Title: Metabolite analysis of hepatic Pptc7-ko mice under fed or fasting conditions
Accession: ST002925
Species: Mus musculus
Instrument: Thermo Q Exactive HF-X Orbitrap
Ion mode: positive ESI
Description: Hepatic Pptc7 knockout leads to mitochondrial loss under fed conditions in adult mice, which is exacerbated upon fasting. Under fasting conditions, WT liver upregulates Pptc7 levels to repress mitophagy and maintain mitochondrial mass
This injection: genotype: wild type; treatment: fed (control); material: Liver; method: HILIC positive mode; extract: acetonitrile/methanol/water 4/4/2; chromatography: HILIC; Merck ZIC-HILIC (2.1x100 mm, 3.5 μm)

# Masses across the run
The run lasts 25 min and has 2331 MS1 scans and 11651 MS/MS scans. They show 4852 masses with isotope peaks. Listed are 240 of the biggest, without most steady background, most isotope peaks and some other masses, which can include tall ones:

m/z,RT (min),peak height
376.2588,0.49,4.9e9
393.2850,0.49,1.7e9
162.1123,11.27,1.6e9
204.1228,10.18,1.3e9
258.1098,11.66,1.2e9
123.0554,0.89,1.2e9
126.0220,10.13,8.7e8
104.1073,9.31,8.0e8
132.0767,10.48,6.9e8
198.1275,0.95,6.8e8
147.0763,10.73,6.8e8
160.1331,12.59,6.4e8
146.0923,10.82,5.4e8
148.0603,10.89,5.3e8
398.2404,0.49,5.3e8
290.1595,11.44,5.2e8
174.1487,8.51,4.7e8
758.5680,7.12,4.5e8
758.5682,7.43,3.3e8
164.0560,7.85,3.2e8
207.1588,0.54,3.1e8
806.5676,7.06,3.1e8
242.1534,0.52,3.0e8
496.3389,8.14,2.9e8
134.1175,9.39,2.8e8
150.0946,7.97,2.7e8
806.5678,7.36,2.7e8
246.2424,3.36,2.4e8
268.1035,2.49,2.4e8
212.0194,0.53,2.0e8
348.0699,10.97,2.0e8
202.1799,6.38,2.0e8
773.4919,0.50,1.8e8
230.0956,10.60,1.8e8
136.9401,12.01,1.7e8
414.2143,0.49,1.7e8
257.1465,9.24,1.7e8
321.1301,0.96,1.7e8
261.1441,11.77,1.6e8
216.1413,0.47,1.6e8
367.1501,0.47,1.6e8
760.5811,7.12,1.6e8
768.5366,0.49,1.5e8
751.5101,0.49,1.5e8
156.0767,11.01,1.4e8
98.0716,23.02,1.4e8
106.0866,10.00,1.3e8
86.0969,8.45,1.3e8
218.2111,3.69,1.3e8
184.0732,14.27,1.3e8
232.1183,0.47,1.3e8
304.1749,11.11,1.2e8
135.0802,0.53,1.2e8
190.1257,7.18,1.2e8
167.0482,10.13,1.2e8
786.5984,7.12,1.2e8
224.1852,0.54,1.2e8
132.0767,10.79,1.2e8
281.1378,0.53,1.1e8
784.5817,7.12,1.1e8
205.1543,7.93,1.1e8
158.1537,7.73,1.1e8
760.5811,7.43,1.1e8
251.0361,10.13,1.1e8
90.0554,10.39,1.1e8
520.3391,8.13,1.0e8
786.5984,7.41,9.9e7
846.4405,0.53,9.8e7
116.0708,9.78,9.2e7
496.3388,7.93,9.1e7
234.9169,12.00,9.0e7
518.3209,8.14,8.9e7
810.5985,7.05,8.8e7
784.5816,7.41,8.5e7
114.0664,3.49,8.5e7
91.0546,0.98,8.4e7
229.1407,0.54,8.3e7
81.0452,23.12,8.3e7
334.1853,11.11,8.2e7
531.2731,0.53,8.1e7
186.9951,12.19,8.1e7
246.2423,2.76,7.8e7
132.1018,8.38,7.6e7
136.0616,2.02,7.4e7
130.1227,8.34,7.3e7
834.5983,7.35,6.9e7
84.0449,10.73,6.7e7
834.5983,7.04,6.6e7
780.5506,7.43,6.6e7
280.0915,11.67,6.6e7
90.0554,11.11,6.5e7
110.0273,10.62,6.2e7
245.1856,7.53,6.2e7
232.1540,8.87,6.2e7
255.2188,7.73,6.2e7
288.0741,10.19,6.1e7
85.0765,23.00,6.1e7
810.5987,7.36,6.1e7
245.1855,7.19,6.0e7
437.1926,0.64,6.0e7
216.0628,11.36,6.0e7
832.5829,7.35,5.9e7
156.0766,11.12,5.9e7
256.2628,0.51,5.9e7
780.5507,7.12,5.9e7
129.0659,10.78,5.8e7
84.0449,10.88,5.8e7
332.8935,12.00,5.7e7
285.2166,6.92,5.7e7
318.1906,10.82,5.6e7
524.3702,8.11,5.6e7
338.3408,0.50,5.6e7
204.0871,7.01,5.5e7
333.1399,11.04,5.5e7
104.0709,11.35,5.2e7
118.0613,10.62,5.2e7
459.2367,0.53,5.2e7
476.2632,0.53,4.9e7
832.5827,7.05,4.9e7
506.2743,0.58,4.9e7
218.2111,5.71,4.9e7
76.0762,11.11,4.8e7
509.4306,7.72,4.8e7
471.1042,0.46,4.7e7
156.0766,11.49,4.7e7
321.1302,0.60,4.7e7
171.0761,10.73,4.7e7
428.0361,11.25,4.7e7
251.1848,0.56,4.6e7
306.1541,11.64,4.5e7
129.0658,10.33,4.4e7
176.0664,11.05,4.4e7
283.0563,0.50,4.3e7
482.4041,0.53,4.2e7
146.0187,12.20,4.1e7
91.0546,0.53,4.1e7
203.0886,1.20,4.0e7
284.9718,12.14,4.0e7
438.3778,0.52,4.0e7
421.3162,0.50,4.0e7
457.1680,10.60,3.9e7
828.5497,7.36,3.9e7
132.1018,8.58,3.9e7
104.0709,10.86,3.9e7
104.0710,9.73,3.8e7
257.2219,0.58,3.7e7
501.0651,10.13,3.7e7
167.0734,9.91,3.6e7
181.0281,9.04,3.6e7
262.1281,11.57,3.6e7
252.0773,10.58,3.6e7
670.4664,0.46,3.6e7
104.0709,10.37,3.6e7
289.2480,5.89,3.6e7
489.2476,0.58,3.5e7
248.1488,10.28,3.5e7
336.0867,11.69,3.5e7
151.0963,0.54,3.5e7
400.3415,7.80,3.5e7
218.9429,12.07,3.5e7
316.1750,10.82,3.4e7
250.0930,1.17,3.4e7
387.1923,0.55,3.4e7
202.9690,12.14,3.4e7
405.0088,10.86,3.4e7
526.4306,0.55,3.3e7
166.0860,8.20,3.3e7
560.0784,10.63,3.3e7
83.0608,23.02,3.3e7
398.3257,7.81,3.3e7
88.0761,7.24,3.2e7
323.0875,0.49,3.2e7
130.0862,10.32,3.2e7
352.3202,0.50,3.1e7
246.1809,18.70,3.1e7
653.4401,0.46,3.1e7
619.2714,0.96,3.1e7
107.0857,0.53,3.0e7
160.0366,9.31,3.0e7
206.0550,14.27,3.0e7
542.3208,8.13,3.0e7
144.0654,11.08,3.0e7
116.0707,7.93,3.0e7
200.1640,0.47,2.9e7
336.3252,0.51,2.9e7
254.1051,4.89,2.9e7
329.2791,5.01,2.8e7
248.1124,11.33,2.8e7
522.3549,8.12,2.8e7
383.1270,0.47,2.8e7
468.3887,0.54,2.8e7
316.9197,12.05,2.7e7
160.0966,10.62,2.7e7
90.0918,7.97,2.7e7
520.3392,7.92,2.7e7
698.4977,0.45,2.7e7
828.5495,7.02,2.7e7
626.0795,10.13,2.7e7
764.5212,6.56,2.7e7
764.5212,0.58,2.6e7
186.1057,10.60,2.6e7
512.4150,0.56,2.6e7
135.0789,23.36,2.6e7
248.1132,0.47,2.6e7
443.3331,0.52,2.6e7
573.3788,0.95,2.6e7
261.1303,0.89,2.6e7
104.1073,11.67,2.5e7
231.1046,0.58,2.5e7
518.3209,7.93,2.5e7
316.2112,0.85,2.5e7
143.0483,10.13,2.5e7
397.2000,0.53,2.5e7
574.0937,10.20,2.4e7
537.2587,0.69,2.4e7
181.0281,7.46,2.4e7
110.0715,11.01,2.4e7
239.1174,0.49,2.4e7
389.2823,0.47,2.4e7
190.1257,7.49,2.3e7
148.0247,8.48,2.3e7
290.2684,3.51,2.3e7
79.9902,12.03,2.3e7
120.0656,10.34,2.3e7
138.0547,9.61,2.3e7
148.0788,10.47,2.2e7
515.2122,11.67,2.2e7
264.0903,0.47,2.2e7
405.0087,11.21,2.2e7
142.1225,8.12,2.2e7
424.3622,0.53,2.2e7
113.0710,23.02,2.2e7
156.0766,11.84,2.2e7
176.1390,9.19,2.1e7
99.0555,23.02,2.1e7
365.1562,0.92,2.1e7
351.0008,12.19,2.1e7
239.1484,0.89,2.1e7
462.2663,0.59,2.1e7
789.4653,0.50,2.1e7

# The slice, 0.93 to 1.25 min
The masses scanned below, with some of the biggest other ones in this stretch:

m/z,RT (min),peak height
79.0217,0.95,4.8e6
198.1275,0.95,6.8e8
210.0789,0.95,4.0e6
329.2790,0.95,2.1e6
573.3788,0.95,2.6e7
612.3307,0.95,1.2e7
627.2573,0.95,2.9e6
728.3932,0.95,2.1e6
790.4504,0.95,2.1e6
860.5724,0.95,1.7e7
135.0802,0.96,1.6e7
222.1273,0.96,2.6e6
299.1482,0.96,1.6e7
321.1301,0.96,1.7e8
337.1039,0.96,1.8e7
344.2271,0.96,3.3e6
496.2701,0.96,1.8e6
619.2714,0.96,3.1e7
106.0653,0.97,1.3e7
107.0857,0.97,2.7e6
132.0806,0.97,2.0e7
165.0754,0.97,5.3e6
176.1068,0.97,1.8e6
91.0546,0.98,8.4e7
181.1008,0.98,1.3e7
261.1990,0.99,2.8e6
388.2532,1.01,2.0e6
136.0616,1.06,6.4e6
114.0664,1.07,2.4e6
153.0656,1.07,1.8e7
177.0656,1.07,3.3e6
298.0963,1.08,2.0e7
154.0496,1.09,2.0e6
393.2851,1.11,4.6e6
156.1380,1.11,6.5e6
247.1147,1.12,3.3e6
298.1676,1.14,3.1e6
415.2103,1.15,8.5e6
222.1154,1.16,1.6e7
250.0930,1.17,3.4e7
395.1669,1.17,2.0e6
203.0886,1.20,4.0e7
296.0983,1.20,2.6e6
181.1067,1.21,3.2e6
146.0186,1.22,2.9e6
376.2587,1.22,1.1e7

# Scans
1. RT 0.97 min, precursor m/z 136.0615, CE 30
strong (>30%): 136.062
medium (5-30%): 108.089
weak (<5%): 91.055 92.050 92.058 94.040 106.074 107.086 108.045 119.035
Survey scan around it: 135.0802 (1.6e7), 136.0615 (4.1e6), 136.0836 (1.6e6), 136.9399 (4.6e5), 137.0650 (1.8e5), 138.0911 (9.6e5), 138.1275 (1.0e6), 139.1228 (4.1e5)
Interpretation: Ion formula C5H6N5+; adduct and structure open.

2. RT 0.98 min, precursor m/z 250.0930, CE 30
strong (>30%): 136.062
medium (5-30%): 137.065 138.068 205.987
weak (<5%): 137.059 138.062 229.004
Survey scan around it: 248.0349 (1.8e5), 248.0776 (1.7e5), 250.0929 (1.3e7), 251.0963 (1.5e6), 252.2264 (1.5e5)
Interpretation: Ion formula C10H12N5O3+; adduct and structure open.
Assigned peaks:
- m/z 136.062 C5H6N5+ (C5H6O3 lost)

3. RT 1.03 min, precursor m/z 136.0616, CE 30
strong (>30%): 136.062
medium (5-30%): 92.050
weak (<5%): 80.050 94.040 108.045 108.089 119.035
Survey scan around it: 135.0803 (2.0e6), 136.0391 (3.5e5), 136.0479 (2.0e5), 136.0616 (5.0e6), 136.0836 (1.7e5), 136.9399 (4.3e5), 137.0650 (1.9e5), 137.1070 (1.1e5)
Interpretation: Ion formula C5H6N5+; adduct and structure open.

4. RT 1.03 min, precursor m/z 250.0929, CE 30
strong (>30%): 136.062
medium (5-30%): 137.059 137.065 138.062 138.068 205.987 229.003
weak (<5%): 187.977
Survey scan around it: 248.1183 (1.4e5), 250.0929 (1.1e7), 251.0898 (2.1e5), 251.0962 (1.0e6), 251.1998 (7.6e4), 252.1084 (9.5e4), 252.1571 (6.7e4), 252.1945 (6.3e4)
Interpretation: Ion formula C10H12N5O3+; adduct and structure open.
Assigned peaks:
- m/z 136.062 C5H6N5+ (C5H6O3 lost)

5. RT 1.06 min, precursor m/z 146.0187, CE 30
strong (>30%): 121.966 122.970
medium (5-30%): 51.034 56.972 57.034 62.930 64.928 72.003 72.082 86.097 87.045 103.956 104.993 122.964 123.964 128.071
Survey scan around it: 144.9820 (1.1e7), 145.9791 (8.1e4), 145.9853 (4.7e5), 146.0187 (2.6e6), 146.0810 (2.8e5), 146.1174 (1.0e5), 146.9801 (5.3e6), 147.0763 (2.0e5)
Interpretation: Formula: undetermined. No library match.

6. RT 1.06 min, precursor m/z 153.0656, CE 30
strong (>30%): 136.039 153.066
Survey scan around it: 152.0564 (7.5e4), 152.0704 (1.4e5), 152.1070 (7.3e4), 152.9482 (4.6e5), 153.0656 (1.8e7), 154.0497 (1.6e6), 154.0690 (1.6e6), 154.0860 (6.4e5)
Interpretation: Likely formula C7H8N2O2 ([M+H]+, ion C7H9N2O2+).
Structure candidates for C7H8N2O2 [M+H]+, most likely first:
- N1-Methyl-4-pyridone-3-carboxamide, Cn1ccc(=O)c(C(N)=O)c1, p=0.33
- not listed, p=0.67
Assigned peaks:
- m/z 153.066 C7H9N2O2+ (precursor)
- m/z 136.039 C7H6NO2+ (NH3 lost)

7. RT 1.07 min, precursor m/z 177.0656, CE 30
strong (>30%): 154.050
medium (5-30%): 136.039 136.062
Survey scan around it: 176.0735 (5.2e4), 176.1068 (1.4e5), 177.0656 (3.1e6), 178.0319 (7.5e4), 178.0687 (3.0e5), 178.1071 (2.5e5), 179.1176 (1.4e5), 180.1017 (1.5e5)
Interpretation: Tentative composition C9H9N2O2+. This spectrum alone may not be enough to confirm it. Some main peaks are unassigned, so the spectrum may be mixed.

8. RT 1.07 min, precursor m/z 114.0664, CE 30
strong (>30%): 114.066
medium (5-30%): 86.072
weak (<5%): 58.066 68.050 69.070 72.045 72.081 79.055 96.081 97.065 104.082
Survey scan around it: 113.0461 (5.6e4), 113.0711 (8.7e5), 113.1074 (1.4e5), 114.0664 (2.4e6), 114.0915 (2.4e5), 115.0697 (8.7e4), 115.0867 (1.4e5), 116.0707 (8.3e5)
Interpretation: [M+H]+ of C4H7N3O; a weak lead is Creatinine, CN1CC(=O)NC1=N or something close to it. Class: Carboxylic acids and derivatives.
Structure candidates, most likely first:
- Creatinine, CN1CC(=O)NC1=N as [M+H]+, p=0.26
- Creatine, CN(CC(=O)O)C(=N)N as [M+H-H2O]+, p=0.07
- not listed, p=0.67
Assigned peaks:
- m/z 114.066 C4H8N3O+ (precursor)
- m/z 86.072 C3H8N3+ (CO lost)
- m/z 72.045 C3H6NO+ (CH2N2 lost)
- m/z 58.066 C3H8N+ (CN2O lost)

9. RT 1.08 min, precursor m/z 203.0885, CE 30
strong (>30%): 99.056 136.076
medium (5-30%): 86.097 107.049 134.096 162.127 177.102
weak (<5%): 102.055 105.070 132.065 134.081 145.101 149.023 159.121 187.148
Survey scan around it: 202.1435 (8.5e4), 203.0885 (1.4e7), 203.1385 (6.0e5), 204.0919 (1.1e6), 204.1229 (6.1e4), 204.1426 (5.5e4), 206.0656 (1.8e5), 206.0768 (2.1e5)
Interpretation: Ion formula C7H16NaO5+; adduct and structure open. This ion alone may not settle the call. Some main peaks are unassigned, so the spectrum may be mixed.

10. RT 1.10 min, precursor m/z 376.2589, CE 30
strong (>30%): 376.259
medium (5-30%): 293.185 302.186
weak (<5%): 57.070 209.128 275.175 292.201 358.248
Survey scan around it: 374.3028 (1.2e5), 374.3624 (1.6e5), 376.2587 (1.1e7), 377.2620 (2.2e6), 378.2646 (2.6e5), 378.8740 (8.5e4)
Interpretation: Likely CC(C)(C)C(=O)Nc1cc(NC(=O)C(C)(C)C)cc(NC(=O)C(C)(C)C)c1 (C21H33N3O3, [M+H]+).
Structure candidates for C21H33N3O3 [M+H]+, most likely first:
- CC(C)(C)C(=O)Nc1cc(NC(=O)C(C)(C)C)cc(NC(=O)C(C)(C)C)c1, p=0.76
- not listed, p=0.24
Assigned peaks:
- m/z 376.259 C21H34N3O3+ (precursor)
- m/z 302.186 C17H24N3O2+ (C4H10O lost)
- m/z 292.201 C16H26N3O2+ (*Nc1cc(NC(=O)C(C)(C)C)cc(NC(=O)C(C)(C)C)c1)
- m/z 275.175 C16H23N2O2+ (*c1cc(NC(=O)C(C)(C)C)cc(NC(=O)C(C)(C)C)c1)
- m/z 209.128 C11H17N2O2+ (C10H17NO lost)
- m/z 57.070 C4H9+ (*C(C)(C)C)

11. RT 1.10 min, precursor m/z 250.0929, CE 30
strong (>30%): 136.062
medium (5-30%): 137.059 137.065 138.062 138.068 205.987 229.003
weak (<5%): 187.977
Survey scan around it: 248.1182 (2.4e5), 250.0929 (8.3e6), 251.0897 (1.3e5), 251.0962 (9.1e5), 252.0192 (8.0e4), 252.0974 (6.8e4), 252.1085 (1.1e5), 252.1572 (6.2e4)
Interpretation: Ion formula C10H12N5O3+; adduct and structure open.
Assigned peaks:
- m/z 136.062 C5H6N5+ (C5H6O3 lost)

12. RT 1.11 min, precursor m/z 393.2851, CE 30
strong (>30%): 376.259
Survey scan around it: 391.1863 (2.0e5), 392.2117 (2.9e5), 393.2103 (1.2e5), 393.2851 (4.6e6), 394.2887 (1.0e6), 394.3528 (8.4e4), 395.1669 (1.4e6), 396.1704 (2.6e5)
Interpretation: Tentatively CC(C)(C)C(=O)Nc1cc(NC(=O)C(C)(C)C)cc(NC(=O)C(C)(C)C)c1 (C21H33N3O3, [M+NH4]+). A better scan would help confirm this.
Structure candidates for C21H33N3O3 [M+NH4]+, most likely first:
- CC(C)(C)C(=O)Nc1cc(NC(=O)C(C)(C)C)cc(NC(=O)C(C)(C)C)c1, p=0.55
- not listed, p=0.45
Assigned peaks:
- m/z 376.259 C21H34N3O3+ (NH3 lost)

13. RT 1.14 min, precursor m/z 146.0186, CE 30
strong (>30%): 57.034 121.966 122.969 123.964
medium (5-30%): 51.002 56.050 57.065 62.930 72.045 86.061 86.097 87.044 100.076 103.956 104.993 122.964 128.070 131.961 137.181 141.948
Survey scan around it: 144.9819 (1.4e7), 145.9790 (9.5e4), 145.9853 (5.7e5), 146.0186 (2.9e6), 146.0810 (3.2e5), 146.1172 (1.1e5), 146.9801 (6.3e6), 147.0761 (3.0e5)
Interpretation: Likely inorganic or metal-containing ion.

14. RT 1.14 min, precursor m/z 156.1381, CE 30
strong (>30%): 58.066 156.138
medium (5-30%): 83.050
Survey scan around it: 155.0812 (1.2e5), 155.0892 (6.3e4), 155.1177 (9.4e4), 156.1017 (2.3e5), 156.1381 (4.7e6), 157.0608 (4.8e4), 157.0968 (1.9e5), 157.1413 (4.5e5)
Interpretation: Likely Triacetonamine, CC1(C)CC(=O)CC(C)(C)N1 (C9H17NO, [M+H]+). Class: Piperidines.
Structure candidates for C9H17NO [M+H]+, most likely first:
- Triacetonamine, CC1(C)CC(=O)CC(C)(C)N1, p=0.86
- not listed, p=0.14
Assigned peaks:
- m/z 156.138 C9H18NO+ (precursor)
- m/z 83.050 C5H7O+ (C4H11N lost)
- m/z 58.066 C3H8N+ (C6H10O lost)

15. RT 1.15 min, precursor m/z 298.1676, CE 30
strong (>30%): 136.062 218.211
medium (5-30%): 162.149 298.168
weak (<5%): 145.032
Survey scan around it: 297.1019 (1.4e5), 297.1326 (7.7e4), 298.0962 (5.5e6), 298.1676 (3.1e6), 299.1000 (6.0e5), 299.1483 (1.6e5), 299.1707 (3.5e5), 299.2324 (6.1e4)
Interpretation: Losses from the precursor: SO3 to 218.211. Fragments with one fitting formula: 162.149 C8H20NO2+, 136.062 C5H6N5+. Possible markers: 136.062 (protonated adenine). Formula: undetermined. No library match. The spectrum may be mixed.

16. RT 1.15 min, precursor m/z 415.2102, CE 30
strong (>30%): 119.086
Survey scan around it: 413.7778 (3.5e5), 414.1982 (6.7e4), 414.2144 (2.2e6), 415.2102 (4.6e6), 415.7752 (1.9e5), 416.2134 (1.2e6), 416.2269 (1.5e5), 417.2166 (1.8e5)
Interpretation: Tentative composition C24H31O6+.
Structure candidates for C24H32O7 [M+H-H2O]+, most likely first:
- Schizandrin, COc1cc2c(c(OC)c1OC)-c1c(cc(OC)c(OC)c1OC)CC(C)(O)C(C)C2, p=0.10
- not listed, p=0.90
Assigned peaks:
- m/z 119.086 C9H11+

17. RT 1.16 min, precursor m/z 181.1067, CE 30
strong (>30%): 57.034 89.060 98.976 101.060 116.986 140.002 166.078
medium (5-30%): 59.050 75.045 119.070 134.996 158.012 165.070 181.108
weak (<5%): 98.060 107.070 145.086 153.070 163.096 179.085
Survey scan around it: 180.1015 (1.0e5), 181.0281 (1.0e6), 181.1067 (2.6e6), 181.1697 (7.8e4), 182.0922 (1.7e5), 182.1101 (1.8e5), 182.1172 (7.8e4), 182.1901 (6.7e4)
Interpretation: Fragments with one fitting formula: 119.070 C5H11O3+, 89.060 C4H9O2+, 75.045 C3H7O2+. Possible markers: 89.060 (polyethylene glycol unit). Formula: undetermined. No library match.

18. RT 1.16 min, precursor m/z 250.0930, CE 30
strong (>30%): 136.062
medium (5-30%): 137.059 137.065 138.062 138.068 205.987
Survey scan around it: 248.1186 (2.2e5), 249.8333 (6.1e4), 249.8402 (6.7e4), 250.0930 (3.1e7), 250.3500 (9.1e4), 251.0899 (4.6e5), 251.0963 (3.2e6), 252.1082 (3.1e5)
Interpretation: Ion formula C10H12N5O3+; adduct and structure open.
Assigned peaks:
- m/z 136.062 C5H6N5+ (C5H6O3 lost)

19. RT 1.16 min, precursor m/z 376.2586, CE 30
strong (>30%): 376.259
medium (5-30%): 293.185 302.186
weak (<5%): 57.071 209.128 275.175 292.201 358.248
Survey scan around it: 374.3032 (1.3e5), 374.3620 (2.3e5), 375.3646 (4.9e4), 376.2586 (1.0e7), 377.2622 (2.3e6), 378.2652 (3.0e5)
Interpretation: Likely CC(C)(C)C(=O)Nc1cc(NC(=O)C(C)(C)C)cc(NC(=O)C(C)(C)C)c1 (C21H33N3O3, [M+H]+). Class: Benzene and substituted derivatives.
Structure candidates for C21H33N3O3 [M+H]+, most likely first:
- CC(C)(C)C(=O)Nc1cc(NC(=O)C(C)(C)C)cc(NC(=O)C(C)(C)C)c1, p=0.76
- not listed, p=0.24
Assigned peaks:
- m/z 376.259 C21H34N3O3+ (precursor)
- m/z 358.248 C21H32N3O2+ (H2O lost)
- m/z 302.186 C17H24N3O2+ (C4H10O lost)
- m/z 293.185 C16H25N2O3+ (C5H9N lost)
- m/z 292.201 C16H26N3O2+ (*Nc1cc(NC(=O)C(C)(C)C)cc(NC(=O)C(C)(C)C)c1)
- m/z 275.175 C16H23N2O2+ (*c1cc(NC(=O)C(C)(C)C)cc(NC(=O)C(C)(C)C)c1)
- m/z 209.128 C11H17N2O2+ (C10H17NO lost)
- m/z 57.071 C4H9+ (*C(C)(C)C)

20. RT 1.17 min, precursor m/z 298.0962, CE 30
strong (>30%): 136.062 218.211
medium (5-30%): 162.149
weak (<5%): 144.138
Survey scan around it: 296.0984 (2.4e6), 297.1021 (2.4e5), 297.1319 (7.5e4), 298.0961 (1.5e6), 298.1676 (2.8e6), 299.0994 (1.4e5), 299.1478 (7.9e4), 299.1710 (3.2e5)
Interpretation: Tentative composition C11H16N5O3S+. Some main peaks are unassigned, so the spectrum may be mixed. The spectrum may be mixed.

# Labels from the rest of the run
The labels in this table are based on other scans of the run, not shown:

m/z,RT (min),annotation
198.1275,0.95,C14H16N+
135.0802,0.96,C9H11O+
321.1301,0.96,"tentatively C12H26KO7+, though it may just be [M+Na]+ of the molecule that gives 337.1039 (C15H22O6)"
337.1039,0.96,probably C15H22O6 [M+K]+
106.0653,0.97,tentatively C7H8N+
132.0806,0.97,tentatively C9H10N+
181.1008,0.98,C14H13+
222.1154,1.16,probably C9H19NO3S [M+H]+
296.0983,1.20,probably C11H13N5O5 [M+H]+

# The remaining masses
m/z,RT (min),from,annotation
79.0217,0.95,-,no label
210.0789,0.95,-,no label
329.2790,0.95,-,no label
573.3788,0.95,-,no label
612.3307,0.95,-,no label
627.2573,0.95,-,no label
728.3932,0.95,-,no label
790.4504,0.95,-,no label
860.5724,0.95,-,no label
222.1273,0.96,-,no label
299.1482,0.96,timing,probably [M+H]+ of the molecule that gives 337.1039 (C15H22O6)
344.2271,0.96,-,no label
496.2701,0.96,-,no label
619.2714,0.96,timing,probably [2M+Na]+ of the molecule that gives 337.1039 (C15H22O6)
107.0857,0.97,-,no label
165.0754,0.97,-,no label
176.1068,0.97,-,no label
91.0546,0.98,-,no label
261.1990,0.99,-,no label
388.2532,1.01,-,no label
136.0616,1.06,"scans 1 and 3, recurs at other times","probably C5H6N5+ (perhaps background, or a peak's tail)"
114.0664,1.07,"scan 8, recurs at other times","tentatively Creatinine or an isomer, C4H7N3O [M+H]+ (perhaps background, or a peak's tail)"
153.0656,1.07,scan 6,probably C7H8N2O2 [M+H]+
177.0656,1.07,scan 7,tentatively C9H9N2O2+ (the spectrum may be mixed)
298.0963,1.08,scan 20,tentatively C11H16N5O3S+ (the spectrum may be mixed)
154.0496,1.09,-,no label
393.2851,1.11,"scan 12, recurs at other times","tentatively CC(C)(C)C(=O)Nc1cc(NC(=O)C(C)(C)C)cc(NC(=O)C(C)(C)C)c1, C21H33N3O3 [M+NH4]+, usually a lab contaminant (perhaps background, or a peak's tail)"
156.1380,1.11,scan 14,"likely Triacetonamine, C9H17NO [M+H]+, usually a lab contaminant"
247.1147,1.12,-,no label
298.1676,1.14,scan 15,no label
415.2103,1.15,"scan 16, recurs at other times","tentatively C24H31O6+ (perhaps background, or a peak's tail)"
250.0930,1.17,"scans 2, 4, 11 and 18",C10H12N5O3+
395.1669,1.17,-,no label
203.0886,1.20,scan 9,probably C7H16NaO5+ (the spectrum may be mixed)
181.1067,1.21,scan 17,no label
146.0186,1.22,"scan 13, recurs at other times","probably an inorganic or metal-containing ion (perhaps background, or a peak's tail)"
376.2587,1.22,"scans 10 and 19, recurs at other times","likely CC(C)(C)C(=O)Nc1cc(NC(=O)C(C)(C)C)cc(NC(=O)C(C)(C)C)c1, C21H33N3O3 [M+H]+, usually a lab contaminant (perhaps background, or a peak's tail)"

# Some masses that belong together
- At 0.96 min, 3 masses probably come from one molecule, C15H22O6: 337.1039 [M+K]+, 299.1482 [M+H]+ and 619.2714 [2M+Na]+.